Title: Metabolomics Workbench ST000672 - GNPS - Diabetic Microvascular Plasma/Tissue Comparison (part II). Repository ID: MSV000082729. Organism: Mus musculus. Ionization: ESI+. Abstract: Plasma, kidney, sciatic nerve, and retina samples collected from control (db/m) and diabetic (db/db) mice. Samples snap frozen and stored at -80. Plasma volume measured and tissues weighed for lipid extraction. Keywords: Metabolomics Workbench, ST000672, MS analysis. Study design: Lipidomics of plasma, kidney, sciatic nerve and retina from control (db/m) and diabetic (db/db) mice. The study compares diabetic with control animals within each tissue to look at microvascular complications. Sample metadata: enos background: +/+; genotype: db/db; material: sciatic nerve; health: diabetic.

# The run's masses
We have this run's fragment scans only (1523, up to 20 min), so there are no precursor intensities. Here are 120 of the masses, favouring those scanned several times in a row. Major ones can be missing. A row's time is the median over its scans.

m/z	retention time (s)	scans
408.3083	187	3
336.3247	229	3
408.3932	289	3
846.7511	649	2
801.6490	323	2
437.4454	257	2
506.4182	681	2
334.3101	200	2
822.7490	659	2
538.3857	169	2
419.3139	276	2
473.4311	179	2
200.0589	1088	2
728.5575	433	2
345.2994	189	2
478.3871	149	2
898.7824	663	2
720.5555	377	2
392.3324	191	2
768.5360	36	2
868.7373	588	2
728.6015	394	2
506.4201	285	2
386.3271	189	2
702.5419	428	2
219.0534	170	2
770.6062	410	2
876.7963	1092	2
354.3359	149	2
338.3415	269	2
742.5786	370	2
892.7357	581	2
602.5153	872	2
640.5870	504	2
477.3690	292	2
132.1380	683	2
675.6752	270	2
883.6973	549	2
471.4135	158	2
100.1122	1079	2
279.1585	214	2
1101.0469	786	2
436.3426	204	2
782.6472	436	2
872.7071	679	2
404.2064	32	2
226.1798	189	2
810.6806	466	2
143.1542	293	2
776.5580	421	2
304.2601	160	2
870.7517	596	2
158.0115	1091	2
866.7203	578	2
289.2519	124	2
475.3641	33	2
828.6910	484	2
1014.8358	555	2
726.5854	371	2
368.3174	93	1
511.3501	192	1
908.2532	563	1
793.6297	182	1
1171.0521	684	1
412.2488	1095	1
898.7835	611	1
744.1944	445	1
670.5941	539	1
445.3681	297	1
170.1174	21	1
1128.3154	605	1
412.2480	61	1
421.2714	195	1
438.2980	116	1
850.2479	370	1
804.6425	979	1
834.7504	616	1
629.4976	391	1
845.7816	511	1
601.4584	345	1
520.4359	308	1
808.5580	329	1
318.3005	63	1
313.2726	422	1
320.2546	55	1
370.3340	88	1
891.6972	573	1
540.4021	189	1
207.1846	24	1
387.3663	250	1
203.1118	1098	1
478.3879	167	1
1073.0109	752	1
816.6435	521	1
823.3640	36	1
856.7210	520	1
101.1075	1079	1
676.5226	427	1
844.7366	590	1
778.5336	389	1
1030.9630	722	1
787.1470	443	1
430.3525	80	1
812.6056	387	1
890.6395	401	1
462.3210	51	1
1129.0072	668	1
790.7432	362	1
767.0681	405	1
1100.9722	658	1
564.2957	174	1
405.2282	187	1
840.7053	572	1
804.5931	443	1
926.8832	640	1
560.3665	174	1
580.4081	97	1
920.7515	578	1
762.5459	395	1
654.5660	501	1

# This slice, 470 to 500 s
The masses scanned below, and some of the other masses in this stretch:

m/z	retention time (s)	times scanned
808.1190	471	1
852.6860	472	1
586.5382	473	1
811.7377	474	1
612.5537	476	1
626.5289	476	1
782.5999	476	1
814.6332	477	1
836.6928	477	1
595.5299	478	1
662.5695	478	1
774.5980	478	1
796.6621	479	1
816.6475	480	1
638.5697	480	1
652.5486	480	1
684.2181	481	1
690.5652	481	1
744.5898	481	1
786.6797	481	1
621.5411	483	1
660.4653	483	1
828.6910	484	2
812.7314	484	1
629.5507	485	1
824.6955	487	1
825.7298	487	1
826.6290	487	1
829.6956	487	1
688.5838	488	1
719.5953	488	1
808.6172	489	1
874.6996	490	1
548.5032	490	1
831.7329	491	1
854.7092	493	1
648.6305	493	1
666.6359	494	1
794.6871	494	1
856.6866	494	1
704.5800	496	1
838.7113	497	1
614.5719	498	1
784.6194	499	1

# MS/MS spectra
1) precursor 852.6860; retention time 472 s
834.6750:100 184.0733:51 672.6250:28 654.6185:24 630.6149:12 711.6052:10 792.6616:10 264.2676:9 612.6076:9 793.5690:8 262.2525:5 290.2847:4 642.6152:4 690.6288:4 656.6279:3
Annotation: Fragment formulas: 834.6750 C50H93NO6P+, 654.6185 C44H80NO2+, 184.0733 C5H15NO4P+. [M+H]+ of PC O-42:4, C50H94NO7P (rule-based lipid annotation).

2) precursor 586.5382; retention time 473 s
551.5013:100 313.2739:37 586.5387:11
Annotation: Fragments: 551.5013 C35H67O4+, 313.2739 C19H37O3+. Likely formula C35H68O5 ([M+NH4]+, ion C35H72NO5+). Class: Glycerolipids.

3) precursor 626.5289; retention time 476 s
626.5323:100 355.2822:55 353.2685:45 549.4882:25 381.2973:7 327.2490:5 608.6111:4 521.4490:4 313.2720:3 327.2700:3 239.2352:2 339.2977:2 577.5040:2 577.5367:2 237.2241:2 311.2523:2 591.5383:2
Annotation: Fragments: 549.4882 C35H65O4+, 355.2822 C21H39O4+, 353.2685 C21H37O4+. Ion formula probably C37H72NO6+.

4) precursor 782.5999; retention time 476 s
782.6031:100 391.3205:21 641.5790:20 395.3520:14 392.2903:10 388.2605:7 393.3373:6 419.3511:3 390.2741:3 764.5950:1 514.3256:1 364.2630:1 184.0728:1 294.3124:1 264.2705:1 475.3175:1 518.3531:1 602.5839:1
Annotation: Fragments: 395.3520 C25H47O3+, 391.3205 C25H43O3+. Composition C45H85NO7P+; not identified further. Class: Glycerophospholipids.

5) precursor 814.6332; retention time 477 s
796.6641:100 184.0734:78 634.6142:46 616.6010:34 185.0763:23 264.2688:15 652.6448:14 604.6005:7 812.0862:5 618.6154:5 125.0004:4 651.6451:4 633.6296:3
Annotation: Fragment formulas: 634.6142 C41H80NO3+, 616.6010 C41H78NO2+, 264.2688 C18H34N+, 184.0734 C5H15NO4P+. PC 38:2, C46H88NO8P, [M+H]+; phosphatidylcholine by its class-specific fragments.

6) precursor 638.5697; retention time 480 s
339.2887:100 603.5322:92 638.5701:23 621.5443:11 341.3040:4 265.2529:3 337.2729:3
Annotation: Assigned ions: 621.5443 C39H73O5+, 603.5322 C39H71O4+, 339.2887 C21H39O3+. diacylglycerol; DG 18:1_18:1; C39H72O5; [M+NH4]+.

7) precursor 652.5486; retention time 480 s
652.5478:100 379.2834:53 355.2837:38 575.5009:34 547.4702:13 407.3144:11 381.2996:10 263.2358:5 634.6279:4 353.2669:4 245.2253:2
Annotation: Assigned ions: 575.5009 C37H67O4+, 547.4702 C35H63O4+, 379.2834 C23H39O4+, 355.2837 C21H39O4+. Ion formula probably C39H74NO6+.

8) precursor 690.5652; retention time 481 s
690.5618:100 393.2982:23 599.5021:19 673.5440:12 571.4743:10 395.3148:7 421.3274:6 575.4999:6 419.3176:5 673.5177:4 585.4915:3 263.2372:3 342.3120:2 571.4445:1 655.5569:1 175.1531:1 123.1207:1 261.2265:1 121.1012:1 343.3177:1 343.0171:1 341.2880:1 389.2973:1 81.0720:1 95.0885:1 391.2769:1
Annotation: Precursor loses NH3 to 673.5440, C3H9NO2 to 599.5021. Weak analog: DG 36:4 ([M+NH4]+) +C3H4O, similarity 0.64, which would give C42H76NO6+.

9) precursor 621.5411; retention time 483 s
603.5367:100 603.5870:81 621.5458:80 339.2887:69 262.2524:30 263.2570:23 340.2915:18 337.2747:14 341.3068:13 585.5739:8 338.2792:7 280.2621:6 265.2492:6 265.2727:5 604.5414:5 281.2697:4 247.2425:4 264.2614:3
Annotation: Comes out with scan 6, and the two masses fit one molecule, C39H72O5, as [M+NH4]+ there and [M+H]+ here. The ion is then C39H73O5+.

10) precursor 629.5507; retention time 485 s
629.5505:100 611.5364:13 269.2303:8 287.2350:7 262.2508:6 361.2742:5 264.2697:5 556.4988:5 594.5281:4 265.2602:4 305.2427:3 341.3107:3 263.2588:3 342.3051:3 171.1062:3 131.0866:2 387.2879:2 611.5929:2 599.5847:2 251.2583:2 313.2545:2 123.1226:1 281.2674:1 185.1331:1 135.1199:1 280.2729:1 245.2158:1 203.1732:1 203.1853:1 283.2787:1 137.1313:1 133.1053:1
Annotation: Fragment formulas: 611.5364 C41H71O3+, 287.2350 C20H31O+. Ion formula probably C41H73O4+.

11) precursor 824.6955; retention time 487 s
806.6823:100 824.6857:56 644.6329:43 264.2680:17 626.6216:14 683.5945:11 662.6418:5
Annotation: Precursor loses H2O to 806.6823, C6H12O6 to 644.6329.

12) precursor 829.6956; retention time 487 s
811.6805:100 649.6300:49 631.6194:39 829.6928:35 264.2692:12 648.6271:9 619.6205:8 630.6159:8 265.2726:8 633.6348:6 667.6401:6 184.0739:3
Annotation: Precursor loses C6H12O6 to 649.6300. Composition C48H94NO9+; not identified further. The selected precursor is its M+1 isotope peak.

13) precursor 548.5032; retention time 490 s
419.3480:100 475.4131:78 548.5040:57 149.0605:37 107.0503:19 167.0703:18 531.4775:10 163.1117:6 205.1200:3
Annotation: Precursor loses NH3 to 531.4775. Peaks explained: 475.4131 C31H55O3+, 167.0703 C9H11O3+, 149.0605 C9H9O2+, 107.0503 C7H7O+. Composition C35H66NO3+; not identified further. Class: Fatty Acyls.

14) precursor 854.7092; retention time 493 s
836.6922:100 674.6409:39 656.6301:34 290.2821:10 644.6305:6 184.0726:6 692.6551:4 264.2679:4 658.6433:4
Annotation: Assigned product ions: 836.6922 C50H94NO8+, 674.6409 C44H84NO3+, 644.6305 C43H82NO2+, 290.2821 C20H36N+. A weak lead: HexCer 44:2;O3, C50H95NO9, [M+H]+.

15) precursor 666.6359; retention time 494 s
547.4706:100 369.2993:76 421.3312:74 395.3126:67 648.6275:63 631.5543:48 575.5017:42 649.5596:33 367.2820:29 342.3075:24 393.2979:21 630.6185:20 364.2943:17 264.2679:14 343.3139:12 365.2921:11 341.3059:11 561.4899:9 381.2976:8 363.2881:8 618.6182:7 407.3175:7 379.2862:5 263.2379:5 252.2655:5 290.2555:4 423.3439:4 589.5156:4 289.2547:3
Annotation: Precursor loses H2O to 648.6275, 2 H2O to 630.6185. Fragment formulas: 648.6275 C42H82NO3+, 630.6185 C42H80NO2+, 369.2993 C22H41O4+, 363.2881 C23H39O3+, 341.3059 C21H41O3+, 264.2679 C18H34N+. Composition C42H84NO4+; not identified further.

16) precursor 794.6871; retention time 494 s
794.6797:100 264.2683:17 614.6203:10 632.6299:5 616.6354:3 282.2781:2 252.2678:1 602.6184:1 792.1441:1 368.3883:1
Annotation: Likely the lipid HexCer 42:1;O2 (C48H93NO8, [M+H-H2O]+).

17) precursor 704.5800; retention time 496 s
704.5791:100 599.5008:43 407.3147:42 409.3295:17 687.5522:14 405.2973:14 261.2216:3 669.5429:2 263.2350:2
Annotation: Precursor loses NH3 to 687.5522. Assigned product ions: 687.5522 C43H75O6+, 599.5008 C39H67O4+, 409.3295 C25H45O4+, 407.3147 C25H43O4+, 405.2973 C25H41O4+, 261.2216 C18H29O+. Likely formula C43H74O6 ([M+NH4]+, ion C43H78NO6+).

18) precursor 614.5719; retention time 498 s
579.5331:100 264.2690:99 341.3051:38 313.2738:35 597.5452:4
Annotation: Precursor loses H2O + NH3 to 579.5331. Composition C37H76NO5+; not identified further. Class: Glycerolipids. This scan alone may not settle the call.

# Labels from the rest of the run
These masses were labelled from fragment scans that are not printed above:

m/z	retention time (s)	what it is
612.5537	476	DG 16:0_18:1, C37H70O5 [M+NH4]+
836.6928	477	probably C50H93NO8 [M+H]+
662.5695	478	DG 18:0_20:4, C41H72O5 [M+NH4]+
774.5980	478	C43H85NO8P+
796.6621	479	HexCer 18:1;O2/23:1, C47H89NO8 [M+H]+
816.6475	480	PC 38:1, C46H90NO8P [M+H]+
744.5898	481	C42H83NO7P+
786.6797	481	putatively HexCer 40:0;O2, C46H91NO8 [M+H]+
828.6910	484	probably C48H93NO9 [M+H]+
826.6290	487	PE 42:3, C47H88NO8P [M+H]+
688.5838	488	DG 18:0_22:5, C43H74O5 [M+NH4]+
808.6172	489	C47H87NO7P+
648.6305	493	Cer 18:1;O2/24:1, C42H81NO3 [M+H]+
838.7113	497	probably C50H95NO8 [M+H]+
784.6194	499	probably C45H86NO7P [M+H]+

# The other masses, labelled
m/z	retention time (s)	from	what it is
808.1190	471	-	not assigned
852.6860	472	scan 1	PC O-42:4, C50H94NO7P [M+H]+
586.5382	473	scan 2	probably C35H68O5 [M+NH4]+
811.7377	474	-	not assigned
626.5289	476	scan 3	tentatively C37H72NO6+
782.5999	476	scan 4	C45H85NO7P+
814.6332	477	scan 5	PC 38:2, C46H88NO8P [M+H]+
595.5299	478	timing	probably [M+H]+ of the molecule that gives 612.5537 (DG 16:0_18:1)
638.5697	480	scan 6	DG 18:1_18:1, C39H72O5 [M+NH4]+
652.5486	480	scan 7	tentatively C39H74NO6+
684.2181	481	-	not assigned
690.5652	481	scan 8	not assigned
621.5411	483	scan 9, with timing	probably [M+H]+ of the molecule that gives 638.5697 (DG 18:1_18:1)
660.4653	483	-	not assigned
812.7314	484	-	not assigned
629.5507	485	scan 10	tentatively C41H73O4+
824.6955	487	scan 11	not assigned
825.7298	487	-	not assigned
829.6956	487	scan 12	perhaps an isotope peak of C48H94NO9+
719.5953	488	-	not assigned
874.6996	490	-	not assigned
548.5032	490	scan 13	C35H66NO3+
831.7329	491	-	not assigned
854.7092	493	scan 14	tentatively HexCer 44:2;O3, C50H95NO9 [M+H]+
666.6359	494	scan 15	probably C42H84NO4+
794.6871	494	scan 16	likely HexCer 42:1;O2, C48H93NO8 [M+H-H2O]+
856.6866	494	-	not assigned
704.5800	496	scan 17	probably C43H74O6 [M+NH4]+
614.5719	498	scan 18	probably C37H76NO5+

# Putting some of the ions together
- At 476 s, 2 masses probably come from one molecule, DG 16:0_18:1 (C37H70O5): 612.5537 [M+NH4]+ and 595.5299 [M+H]+.
- At 480 s, 2 masses probably come from one molecule, DG 18:1_18:1 (C39H72O5): 638.5697 [M+NH4]+ and 621.5411 [M+H]+.